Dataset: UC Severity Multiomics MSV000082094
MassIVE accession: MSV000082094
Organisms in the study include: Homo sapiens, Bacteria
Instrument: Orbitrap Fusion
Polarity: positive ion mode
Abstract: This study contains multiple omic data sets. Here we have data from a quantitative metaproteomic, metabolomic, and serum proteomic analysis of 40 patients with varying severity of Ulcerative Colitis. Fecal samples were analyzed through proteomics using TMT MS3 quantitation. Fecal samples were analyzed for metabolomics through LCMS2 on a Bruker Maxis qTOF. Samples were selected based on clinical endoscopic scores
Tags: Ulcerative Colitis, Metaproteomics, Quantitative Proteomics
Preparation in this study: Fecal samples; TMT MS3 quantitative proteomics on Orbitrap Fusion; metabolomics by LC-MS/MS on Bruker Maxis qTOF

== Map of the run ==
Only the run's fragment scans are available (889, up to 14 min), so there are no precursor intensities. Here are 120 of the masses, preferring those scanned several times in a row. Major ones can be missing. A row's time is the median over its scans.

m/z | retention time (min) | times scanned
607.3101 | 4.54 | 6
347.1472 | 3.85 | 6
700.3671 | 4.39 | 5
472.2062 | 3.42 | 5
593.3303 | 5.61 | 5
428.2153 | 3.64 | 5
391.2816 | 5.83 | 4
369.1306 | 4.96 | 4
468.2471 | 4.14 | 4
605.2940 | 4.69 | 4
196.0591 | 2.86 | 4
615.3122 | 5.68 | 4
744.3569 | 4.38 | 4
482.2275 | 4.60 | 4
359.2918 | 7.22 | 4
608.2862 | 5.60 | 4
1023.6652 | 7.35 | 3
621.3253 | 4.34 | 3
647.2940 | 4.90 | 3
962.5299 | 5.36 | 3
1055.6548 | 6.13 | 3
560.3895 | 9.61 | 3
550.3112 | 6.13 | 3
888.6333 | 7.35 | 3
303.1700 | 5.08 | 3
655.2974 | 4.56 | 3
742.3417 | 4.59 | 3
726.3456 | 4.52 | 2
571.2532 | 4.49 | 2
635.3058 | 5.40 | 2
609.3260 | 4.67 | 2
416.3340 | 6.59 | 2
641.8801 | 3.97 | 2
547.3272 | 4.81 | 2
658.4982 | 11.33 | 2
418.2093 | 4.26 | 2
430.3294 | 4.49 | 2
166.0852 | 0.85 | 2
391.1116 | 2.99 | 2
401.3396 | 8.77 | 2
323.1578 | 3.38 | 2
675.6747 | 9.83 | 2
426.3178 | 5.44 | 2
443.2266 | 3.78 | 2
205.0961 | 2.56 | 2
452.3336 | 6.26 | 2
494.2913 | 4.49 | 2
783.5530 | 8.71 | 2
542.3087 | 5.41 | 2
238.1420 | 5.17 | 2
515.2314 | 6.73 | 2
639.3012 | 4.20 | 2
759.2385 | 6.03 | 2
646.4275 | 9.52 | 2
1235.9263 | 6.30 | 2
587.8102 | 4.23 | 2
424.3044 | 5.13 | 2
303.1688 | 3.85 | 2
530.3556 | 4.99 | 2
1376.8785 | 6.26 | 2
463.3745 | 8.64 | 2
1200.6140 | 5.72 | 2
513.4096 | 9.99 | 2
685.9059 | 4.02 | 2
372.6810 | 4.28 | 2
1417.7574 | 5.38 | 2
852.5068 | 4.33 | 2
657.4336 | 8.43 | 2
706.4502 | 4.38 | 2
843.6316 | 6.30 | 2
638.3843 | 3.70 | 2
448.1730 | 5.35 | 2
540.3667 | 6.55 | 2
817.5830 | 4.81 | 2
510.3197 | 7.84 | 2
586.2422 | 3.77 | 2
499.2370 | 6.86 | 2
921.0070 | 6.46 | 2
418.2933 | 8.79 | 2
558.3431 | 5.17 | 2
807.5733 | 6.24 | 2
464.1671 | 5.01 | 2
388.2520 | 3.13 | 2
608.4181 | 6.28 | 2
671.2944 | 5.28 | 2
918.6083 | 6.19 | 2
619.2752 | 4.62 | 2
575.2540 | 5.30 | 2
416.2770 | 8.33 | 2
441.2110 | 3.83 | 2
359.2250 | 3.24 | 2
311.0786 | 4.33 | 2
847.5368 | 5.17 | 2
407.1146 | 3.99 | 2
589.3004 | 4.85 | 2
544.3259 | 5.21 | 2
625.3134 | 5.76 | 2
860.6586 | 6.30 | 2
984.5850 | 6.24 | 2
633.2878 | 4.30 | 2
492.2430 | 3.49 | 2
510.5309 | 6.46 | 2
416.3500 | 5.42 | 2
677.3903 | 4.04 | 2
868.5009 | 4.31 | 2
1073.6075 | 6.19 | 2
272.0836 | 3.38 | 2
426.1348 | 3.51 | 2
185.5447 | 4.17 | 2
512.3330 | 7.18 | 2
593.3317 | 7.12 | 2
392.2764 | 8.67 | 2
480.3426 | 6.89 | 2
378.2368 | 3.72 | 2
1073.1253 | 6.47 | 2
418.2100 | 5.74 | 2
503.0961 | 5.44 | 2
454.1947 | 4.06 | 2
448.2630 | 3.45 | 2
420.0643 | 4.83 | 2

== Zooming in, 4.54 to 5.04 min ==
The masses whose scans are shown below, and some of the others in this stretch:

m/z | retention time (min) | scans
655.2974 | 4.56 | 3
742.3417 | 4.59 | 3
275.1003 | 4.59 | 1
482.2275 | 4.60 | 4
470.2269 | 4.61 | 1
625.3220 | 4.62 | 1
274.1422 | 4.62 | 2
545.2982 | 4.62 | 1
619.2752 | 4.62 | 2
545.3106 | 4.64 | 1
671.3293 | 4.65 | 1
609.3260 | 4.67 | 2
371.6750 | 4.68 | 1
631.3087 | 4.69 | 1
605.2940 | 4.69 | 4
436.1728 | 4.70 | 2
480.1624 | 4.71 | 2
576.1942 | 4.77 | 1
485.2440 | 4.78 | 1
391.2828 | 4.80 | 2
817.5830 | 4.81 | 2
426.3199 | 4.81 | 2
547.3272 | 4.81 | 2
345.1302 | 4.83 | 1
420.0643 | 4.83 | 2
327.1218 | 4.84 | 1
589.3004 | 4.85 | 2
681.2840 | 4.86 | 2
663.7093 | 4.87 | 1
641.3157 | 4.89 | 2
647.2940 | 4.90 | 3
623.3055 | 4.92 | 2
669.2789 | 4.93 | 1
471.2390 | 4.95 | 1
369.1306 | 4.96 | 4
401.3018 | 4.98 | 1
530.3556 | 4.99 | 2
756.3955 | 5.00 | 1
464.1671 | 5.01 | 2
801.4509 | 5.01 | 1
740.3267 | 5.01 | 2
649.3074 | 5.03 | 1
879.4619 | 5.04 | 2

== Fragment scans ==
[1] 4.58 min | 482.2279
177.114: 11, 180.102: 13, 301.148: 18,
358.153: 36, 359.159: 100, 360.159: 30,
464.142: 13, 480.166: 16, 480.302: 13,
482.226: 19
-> C26H32N3O6+; most likely C26H31N3O6 as [M+H]+. No structure assigned. Likely class: Tetrapyrroles and derivatives. This scan alone may not settle the call.
Fragment ions: 180.102 C10H14NO2+; 359.159 C19H23N2O5+; 482.226 C26H32N3O6+ precursor

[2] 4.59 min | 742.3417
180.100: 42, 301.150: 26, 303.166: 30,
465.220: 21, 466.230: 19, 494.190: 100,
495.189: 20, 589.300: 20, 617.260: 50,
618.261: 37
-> Ranked ion formulas (unconfirmed): C39H52NO13+ 0.11. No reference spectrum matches.

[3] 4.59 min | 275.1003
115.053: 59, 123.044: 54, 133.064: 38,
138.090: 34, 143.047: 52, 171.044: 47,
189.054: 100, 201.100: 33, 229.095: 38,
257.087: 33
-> Tentative composition C14H15N2O4+.
Fragment ions: 115.053 C9H7+; 123.044 C7H7O2+; 133.064 C9H9O+; 138.090 C8H12NO+; 171.044 C11H7O2+; 189.054 C11H9O3+; 229.095 C13H13N2O2+

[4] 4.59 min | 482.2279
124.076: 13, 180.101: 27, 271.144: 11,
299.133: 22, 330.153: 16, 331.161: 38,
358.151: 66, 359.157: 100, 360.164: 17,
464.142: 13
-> C26H32N3O6+; most likely C26H31N3O6 as [M+H]+. No structure assigned. Likely class: Tetrapyrroles and derivatives.
Fragment ions: 124.076 C7H10NO+; 180.101 C10H14NO2+; 271.144 C16H19N2O2+; 331.161 C18H23N2O4+; 359.157 C19H23N2O5+

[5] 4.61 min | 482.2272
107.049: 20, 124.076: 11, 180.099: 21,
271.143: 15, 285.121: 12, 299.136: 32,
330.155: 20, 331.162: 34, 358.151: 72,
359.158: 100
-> C26H32N3O6+; most likely C26H31N3O6 as [M+H]+. No structure assigned. Likely class: Tetrapyrroles and derivatives.
Fragment ions: 107.049 C7H7O+; 124.076 C7H10NO+; 271.143 C16H19N2O2+; 285.121 C16H17N2O3+; 331.162 C18H23N2O4+; 359.158 C19H23N2O5+

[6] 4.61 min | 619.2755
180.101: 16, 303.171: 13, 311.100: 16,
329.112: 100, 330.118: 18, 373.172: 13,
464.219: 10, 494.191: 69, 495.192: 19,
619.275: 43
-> C33H39N4O8+; most likely C33H38N4O8 as [M+H]+. No structure assigned. This scan alone may not settle the call.
Fragment ions: 180.101 C10H14NO2+; 329.112 C17H17N2O5+; 330.118 C14H20NO8+; 619.275 C33H39N4O8+ precursor

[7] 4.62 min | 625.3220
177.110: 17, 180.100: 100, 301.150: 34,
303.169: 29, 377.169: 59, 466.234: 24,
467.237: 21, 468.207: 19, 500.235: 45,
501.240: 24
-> Tentative composition C33H45N4O8+. This ion alone may not settle the call.
Fragment ions: 301.150 C12H21N4O5+; 303.169 C17H23N2O3+; 467.237 C23H35N2O8+; 500.235 C26H34N3O7+; 501.240 C30H33N2O5+

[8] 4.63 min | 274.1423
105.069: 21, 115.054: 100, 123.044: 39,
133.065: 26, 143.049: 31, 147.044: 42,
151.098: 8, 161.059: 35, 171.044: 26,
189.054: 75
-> Ion formula C16H20NO3+; adduct and structure open.
Fragment ions: 105.069 C8H9+; 115.054 C9H7+; 123.044 C7H7O2+; 133.065 C9H9O+; 143.049 C10H7O+; 147.044 C9H7O2+; 161.059 C10H9O2+; 171.044 C11H7O2+; 189.054 C11H9O3+

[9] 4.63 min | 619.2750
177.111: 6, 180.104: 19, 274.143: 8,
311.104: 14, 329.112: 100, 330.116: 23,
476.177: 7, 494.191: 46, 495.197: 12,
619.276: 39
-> C33H39N4O8+; most likely C33H38N4O8 as [M+H]+. No structure assigned. This scan alone may not settle the call.
Fragment ions: 274.143 C16H20NO3+; 329.112 C17H17N2O5+; 476.177 C26H26N3O6+; 495.197 C28H31O8+; 619.276 C33H39N4O8+ precursor

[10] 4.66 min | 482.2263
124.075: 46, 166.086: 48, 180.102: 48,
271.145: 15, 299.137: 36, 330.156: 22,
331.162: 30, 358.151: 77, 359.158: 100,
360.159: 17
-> C26H32N3O6+; most likely C26H31N3O6 as [M+H]+. No structure assigned. Likely class: Tetrapyrroles and derivatives.
Fragment ions: 124.075 C7H10NO+; 166.086 C9H12NO2+; 180.102 C10H14NO2+; 299.137 C17H19N2O3+; 331.162 C18H23N2O4+; 359.158 C19H23N2O5+

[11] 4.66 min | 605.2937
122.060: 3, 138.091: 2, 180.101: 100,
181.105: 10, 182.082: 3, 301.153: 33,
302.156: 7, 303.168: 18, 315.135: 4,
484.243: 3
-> Ion formula C33H41N4O7+; adduct and structure open. Likely class: Tetrapyrroles and derivatives.
Fragment ions: 180.101 C10H14NO2+; 301.153 C17H21N2O3+

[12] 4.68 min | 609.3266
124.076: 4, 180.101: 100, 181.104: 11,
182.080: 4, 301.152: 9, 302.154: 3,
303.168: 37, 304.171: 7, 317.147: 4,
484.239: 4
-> C33H45N4O7+; most likely C33H44N4O7 as [M+H]+. No structure assigned. Likely class: Tetrapyrroles and derivatives.
Fragment ions: 180.101 C10H14NO2+; 484.239 C26H34N3O6+

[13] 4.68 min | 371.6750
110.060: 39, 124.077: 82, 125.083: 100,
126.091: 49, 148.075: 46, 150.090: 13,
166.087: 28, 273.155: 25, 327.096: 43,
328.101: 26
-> By mass alone: 124.077 C7H10NO+. No formula scored well. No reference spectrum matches.

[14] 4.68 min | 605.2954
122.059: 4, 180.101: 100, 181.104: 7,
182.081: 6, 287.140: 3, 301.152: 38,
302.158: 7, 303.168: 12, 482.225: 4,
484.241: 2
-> C33H41N4O7+; most likely C33H40N4O7 as [M+H]+. No structure assigned. Likely class: Tetrapyrroles and derivatives.
Fragment ions: 122.059 C7H8NO+; 180.101 C10H14NO2+; 182.081 C9H12NO3+

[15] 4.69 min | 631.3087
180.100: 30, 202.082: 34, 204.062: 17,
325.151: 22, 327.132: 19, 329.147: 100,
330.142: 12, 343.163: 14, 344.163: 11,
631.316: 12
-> Appears at about the same time as scan 12, and the two masses fit one molecule, C33H44N4O7, as [M+H]+ there and [M+Na]+ here. So this ion is probably C33H44N4NaO7+.

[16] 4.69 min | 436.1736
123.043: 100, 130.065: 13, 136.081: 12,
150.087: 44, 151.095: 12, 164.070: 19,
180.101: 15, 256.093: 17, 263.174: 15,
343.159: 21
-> By mass alone: 130.065 C9H8N+. No formula scored well. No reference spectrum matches.

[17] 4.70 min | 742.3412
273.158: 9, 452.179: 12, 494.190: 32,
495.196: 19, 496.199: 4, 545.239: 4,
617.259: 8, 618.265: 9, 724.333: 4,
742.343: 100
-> Precursor loses H2O to 724.333. Ranked ion formulas (unconfirmed): C39H52NO13+ 0.49. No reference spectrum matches.

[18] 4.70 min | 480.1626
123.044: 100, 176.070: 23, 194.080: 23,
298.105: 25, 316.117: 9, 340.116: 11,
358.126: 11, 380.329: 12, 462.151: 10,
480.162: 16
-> C26H26NO8+; most likely C26H25NO8 as [M+H]+. No structure assigned.
Fragment ions: 123.044 C7H7O2+; 176.070 C10H10NO2+; 194.080 C10H12NO3+; 298.105 C17H16NO4+; 316.117 C17H18NO5+; 340.116 C19H18NO5+; 358.126 C19H20NO6+; 462.151 C26H24NO7+; 480.162 C26H26NO8+ precursor

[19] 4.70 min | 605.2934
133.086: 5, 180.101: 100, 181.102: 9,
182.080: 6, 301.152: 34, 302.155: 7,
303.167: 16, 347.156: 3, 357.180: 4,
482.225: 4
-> C33H41N4O7+; most likely C33H40N4O7 as [M+H]+. No structure assigned. Likely class: Tetrapyrroles and derivatives.
Fragment ions: 180.101 C10H14NO2+; 182.080 C9H12NO3+

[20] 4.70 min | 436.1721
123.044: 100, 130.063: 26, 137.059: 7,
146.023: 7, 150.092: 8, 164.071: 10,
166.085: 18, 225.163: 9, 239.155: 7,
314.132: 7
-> No formula scored well. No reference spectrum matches.

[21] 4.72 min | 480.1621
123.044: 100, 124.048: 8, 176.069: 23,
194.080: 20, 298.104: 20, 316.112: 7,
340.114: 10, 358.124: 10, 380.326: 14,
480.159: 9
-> C26H26NO8+; most likely C26H25NO8 as [M+H]+. No structure assigned.
Fragment ions: 123.044 C7H7O2+; 176.069 C10H10NO2+; 194.080 C10H12NO3+; 316.112 C24H14N+; 480.159 C26H26NO8+ precursor

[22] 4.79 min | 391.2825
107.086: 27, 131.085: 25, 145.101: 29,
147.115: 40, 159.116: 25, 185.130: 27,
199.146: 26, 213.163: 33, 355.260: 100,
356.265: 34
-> Level 2: cholic acid | C24H40O5 | [M+H-H2O]+ | CC(CCC(=O)O)C1CCC2C3C(O)CC4CC(O)CCC4(C)C3CC(O)C12C Alternative with the same formula: 3a,4b,7a-trihydroxy-5b-cholanoic acid (CC(CCC(=O)O)C1CCC2C3C(O)CC4C(O)C(O)CCC4(C)C3CCC12C). Belongs to Steroids and steroid derivatives.
Fragment ions: 107.086 C8H11+; 131.085 C10H11+; 145.101 C11H13+; 147.115 C11H15+; 159.116 C12H15+; 199.146 C15H19+; 213.163 C16H21+; 355.260 C24H35O2+

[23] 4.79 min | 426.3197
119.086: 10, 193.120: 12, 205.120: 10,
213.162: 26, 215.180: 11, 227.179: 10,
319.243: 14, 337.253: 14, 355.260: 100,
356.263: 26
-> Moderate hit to cholic acid, CC(CCC(=O)O)C1CCC2C3C(O)CC4CC(O)CCC4(C)C3CC(O)C12C; C24H40O5 as [M+NH4]+. The formula is firmer than the structure. Belongs to Steroids and steroid derivatives.
Fragment ions: 119.086 C9H11+; 213.162 C16H21+; 215.180 C16H23+; 227.179 C17H23+; 337.253 C24H33O+; 355.260 C24H35O2+

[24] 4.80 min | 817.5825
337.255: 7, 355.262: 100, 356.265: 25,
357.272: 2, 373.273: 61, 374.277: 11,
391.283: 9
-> Appears at about the same time as scan 22, and together they fit one molecule, C24H40O5, as [M+H-H2O]+ there and [2M+H]+ here. The ion is then C48H81O10+.
Fragment ions: 355.262 C24H35O2+; 373.273 C24H37O3+; 391.283 C24H39O4+

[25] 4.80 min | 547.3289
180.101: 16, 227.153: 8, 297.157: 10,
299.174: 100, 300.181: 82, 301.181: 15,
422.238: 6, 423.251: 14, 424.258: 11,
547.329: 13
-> C32H43N4O4+; most likely C32H42N4O4 as [M+H]+. No structure assigned.
Fragment ions: 180.101 C10H14NO2+; 227.153 C15H19N2+; 299.174 C18H23N2O2+; 423.251 C27H35O4+; 424.258 C25H34N3O3+; 547.329 C32H43N4O4+ precursor

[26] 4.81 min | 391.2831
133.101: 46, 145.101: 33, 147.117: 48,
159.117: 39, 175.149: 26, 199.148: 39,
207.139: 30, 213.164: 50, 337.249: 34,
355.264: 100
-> Ion formula C24H39O4+; adduct and structure open. Likely class: Steroids and steroid derivatives.
Fragment ions: 133.101 C10H13+; 145.101 C11H13+; 147.117 C11H15+; 159.117 C12H15+; 199.148 C15H19+; 207.139 C13H19O2+; 213.164 C16H21+; 337.249 C24H33O+; 355.264 C24H35O2+

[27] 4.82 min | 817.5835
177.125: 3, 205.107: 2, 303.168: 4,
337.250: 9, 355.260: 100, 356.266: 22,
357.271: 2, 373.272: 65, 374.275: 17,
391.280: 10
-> Elutes with scan 22, and together they fit one molecule, C24H40O5, as [M+H-H2O]+ there and [2M+H]+ here. That would make the ion C48H81O10+.
Fragment ions: 337.250 C24H33O+; 355.260 C24H35O2+; 373.272 C24H37O3+; 391.280 C24H39O4+

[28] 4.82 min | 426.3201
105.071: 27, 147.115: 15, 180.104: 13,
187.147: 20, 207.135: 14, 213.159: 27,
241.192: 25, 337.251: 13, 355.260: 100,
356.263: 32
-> Likely cholic acid, CC(CCC(=O)O)C1CCC2C3C(O)CC4CC(O)CCC4(C)C3CC(O)C12C or a close isomer (C24H40O5, [M+NH4]+). Likely class: Steroids and steroid derivatives.
Fragment ions: 105.071 C8H9+; 147.115 C11H15+; 187.147 C14H19+; 337.251 C24H33O+; 355.260 C24H35O2+
Structure candidates for C24H40O5 [M+NH4]+, most likely first: cholic acid, CC(CCC(=O)O)C1CCC2C3C(O)CC4CC(O)CCC4(C)C3CC(O)C12C, p=23%; 1,3,12-Trihydroxycholan-24-oic acid, CC(CCC(=O)O)C1CCC2C3CCC4CC(O)CC(O)C4(C)C3CC(O)C12C, p=6%; CC(CCC(=O)O)C1CC(O)C2C3CCC4CC(O)CCC4(C)C3C(O)CC12C, p=5%; avicholic acid, CC(CCC(=O)O)C1C(O)CC2C3C(O)CC4CC(O)CCC4(C)C3CCC21C, p=4%; 1beta,3alpha,7alpha-Trihydroxy-5beta-cholan-24-oic Acid, CC(CCC(=O)O)C1CCC2C3C(O)CC4CC(O)CC(O)C4(C)C3CCC12C, p=4%; not listed, p=58%

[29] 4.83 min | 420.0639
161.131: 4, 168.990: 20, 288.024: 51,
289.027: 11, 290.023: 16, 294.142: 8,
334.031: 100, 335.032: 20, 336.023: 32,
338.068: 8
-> Precursor loses C5H8O4 to 288.024. Ranked ion formulas (unconfirmed): C15H16F2N3O7S+ 0.12. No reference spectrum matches.

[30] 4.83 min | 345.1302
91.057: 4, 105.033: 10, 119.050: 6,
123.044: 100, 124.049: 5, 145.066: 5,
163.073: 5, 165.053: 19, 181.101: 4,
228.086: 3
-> Tentative composition C19H21O6+.
Fragment ions: 105.033 C7H5O+; 119.050 C8H7O+; 123.044 C7H7O2+; 145.066 C10H9O+; 165.053 C9H9O3+; 181.101 C14H13+

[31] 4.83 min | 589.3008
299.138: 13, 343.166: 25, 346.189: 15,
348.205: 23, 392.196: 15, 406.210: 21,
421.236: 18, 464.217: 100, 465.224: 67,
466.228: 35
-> C33H41N4O6+; most likely C33H40N4O6 as [M+H]+. No structure assigned. Likely class: Tetrapyrroles and derivatives.
Fragment ions: 299.138 C17H19N2O3+; 346.189 C22H24N3O+; 348.205 C22H26N3O+; 392.196 C23H26N3O3+; 406.210 C24H28N3O3+; 465.224 C28H33O6+
Structure candidates for C33H40N4O6 [M+H]+, most likely first: CC=C1C(=CC2=NC(=Cc3[nH]c(CC4NC(=O)C(CC)=C4C)c(C)c3CCC(=O)O)C(CCC(=O)O)=C2C)NC(=O)C1C (in silico), p=13%; not listed, p=87%

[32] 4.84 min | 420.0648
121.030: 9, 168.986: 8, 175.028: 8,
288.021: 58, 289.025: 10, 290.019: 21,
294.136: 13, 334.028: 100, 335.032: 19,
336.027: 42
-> Ranked ion formulas (unconfirmed): C18H18N3O5S2+ 0.18. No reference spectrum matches.

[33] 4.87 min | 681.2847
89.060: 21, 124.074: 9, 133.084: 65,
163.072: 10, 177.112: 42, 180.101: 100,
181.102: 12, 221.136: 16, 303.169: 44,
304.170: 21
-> By mass alone: 89.060 C4H9O2+. Often a marker: 89.060 (polyethylene glycol unit); isomers are possible. No formula scored well. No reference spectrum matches.

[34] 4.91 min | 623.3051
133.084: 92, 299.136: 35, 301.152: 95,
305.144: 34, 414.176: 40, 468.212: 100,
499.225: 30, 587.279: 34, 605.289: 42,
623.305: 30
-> No formula scored well. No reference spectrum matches.

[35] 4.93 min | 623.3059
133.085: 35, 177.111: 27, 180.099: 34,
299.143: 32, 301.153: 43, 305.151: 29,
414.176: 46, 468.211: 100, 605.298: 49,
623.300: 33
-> Tentative composition C33H43N4O8+. This ion alone may not settle the call.
Fragment ions: 468.211 C25H30N3O6+; 605.298 C33H41N4O7+; 623.300 C33H43N4O8+ precursor

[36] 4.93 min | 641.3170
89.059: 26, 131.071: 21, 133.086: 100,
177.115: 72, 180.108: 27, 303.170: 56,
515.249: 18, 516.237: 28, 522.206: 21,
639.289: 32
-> By mass alone: 89.059 C4H9O2+. Often a marker: 89.059 (polyethylene glycol unit); isomers are possible. No formula scored well. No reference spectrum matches.

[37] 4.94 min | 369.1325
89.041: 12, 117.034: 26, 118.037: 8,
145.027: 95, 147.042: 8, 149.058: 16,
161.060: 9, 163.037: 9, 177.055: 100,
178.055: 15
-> [M+H]+ of C21H20O6; best candidate, uncertain: curcumin, COc1cc(C=CC(=O)CC(=O)C=Cc2ccc(O)c(OC)c2)ccc1O. Likely class: Diarylheptanoids. This scan alone may not settle the call.
Fragment ions: 117.034 C8H5O+; 145.027 C9H5O2+; 147.042 C9H7O2+; 149.058 C9H9O2+; 161.060 C10H9O2+; 177.055 C10H9O3+
Structure candidates for C21H20O6 [M+H]+, most likely first: curcumin, COc1cc(C=CC(=O)CC(=O)C=Cc2ccc(O)c(OC)c2)ccc1O, p=59%; 1,7-bis(2-hydroxy-5-methoxyphenyl)hepta-1,6-diene-3,5-dione, COc1ccc(O)c(C=CC(=O)CC(=O)C=Cc2cc(OC)ccc2O)c1, p=10%; COc1ccc(C=CC(=O)CC(=O)C=Cc2ccc(O)c(OC)c2)cc1O, p=4%; not listed, p=27%

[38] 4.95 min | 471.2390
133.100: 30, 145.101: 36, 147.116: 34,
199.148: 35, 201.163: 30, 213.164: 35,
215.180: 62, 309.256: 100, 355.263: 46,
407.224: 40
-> Ion formula C24H39O7S+; adduct and structure open. Likely class: Steroids and steroid derivatives.
Fragment ions: 133.100 C10H13+; 145.101 C11H13+; 147.116 C11H15+; 199.148 C15H19+; 201.163 C15H21+; 213.164 C16H21+; 215.180 C16H23+; 309.256 C23H33+; 355.263 C21H39O2S+; 407.224 C23H35O4S+
Structure candidates for C24H38O7S [M+H]+, most likely first: CC(CCC(=O)O)C1CCC2C3CCC4CC(OS(=O)(=O)O)CCC4(C)C3CC(=O)C12C (in silico), p=13%; not listed, p=87%

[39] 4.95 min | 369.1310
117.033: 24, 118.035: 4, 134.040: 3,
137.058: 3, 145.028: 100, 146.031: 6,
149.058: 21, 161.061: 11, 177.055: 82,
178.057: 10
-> [M+H]+, C21H20O6, c1(C=CC(=O)CC(=O)C=Cc2ccc(O)c(OC)c2)ccc(O)c(OC)c1, curcumin [level 2] The isomer COc1cc(C=CC(=O)C=C(O)C=Cc2ccc(O)c(OC)c2)ccc1O fits about as well. (Phenylpropanoids and polyketides / Diarylheptanoids).
Fragment ions: 117.033 C8H5O+; 137.058 C8H9O2+; 145.028 C9H5O2+; 149.058 C9H9O2+; 177.055 C10H9O3+

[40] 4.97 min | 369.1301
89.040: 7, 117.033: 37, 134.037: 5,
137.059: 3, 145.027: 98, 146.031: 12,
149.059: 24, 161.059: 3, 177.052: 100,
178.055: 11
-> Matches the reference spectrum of curcumin. Formula C21H20O6, ion [M+H]+, structure COc1cc(C=CC(=O)CC(=O)C=Cc2ccc(O)c(OC)c2)ccc1O. (Phenylpropanoids and polyketides > Diarylheptanoids).
Fragment ions: 117.033 C8H5O+; 137.059 C8H9O2+; 145.027 C9H5O2+; 149.059 C9H9O2+ (piece *C=Cc1ccc(O)c(OC)c1); 161.059 C10H9O2+

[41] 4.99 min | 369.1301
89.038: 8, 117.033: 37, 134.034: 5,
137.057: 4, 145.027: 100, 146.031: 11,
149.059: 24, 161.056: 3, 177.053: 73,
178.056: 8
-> curcumin, C21H20O6, [M+H]+, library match (level 2). SMILES COc1cc(C=CC(=O)CC(=O)C=Cc2ccc(O)c(OC)c2)ccc1O. Compound class: Phenylpropanoids and polyketides / Diarylheptanoids.
Fragment ions: 89.038 C7H5+; 117.033 C8H5O+; 145.027 C9H5O2+; 149.059 C9H9O2+ (piece *C=Cc1ccc(O)c(OC)c1); 177.053 C10H9O3+ feruloyl acylium

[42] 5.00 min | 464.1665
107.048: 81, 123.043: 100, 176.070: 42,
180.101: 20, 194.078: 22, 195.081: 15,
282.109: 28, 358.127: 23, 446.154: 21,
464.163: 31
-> C26H26NO7+; most likely C26H25NO7 as [M+H]+. No structure assigned.
Fragment ions: 107.048 C7H7O+; 123.043 C7H7O2+; 176.070 C10H10NO2+; 180.101 C10H14NO2+; 195.081 C14H11O+; 358.127 C19H20NO6+; 446.154 C26H24NO6+

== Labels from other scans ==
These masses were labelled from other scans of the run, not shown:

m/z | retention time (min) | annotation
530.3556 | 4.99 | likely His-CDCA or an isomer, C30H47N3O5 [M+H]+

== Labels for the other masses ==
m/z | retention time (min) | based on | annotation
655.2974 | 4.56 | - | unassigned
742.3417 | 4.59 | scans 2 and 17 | unassigned
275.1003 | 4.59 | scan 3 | tentatively C14H15N2O4+
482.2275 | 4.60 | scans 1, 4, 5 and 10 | probably C26H31N3O6 [M+H]+
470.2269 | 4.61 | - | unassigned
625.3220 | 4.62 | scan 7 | tentatively C33H45N4O8+
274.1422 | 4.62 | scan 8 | C16H20NO3+
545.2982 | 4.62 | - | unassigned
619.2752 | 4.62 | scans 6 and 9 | probably C33H38N4O8 [M+H]+
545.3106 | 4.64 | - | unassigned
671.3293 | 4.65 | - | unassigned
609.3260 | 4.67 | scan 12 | probably C33H44N4O7 [M+H]+
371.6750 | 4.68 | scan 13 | unassigned
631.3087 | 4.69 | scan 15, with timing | probably [M+Na]+ of the molecule that gives 609.3260 (C33H44N4O7)
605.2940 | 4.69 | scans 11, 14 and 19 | probably C33H40N4O7 [M+H]+
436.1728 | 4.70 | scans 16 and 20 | unassigned
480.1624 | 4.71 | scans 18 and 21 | probably C26H25NO8 [M+H]+
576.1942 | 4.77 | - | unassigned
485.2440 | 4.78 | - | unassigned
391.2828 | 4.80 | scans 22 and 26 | putatively cholic acid or an isomer, C24H40O5 [M+H-H2O]+
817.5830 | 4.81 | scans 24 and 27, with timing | probably [2M+H]+ of the molecule that gives 426.3199 (likely cholic acid or an isomer)
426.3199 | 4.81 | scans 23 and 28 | likely cholic acid or an isomer, C24H40O5 [M+NH4]+
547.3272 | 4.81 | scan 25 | probably C32H42N4O4 [M+H]+
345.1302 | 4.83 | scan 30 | tentatively C19H21O6+
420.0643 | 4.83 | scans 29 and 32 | unassigned
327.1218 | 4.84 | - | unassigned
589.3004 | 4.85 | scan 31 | probably C33H40N4O6 [M+H]+
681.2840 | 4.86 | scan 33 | unassigned
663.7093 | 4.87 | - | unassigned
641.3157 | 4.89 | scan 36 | unassigned
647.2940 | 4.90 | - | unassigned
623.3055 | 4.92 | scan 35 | tentatively C33H43N4O8+
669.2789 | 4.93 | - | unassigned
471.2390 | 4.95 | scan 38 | C24H39O7S+
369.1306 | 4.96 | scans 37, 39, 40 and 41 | putatively curcumin or an isomer, C21H20O6 [M+H]+
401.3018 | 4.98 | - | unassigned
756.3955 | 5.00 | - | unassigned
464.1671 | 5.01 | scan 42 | probably C26H25NO7 [M+H]+
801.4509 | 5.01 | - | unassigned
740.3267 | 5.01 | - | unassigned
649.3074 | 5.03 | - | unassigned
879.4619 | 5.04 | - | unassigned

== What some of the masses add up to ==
- At 4.67 min, 2 masses probably come from one molecule, C33H44N4O7: 609.3260 [M+H]+ and 631.3087 [M+Na]+.
- At 4.81 min, 2 masses probably come from one molecule, likely cholic acid or an isomer (C24H40O5): 426.3199 [M+NH4]+ and 817.5830 [2M+H]+.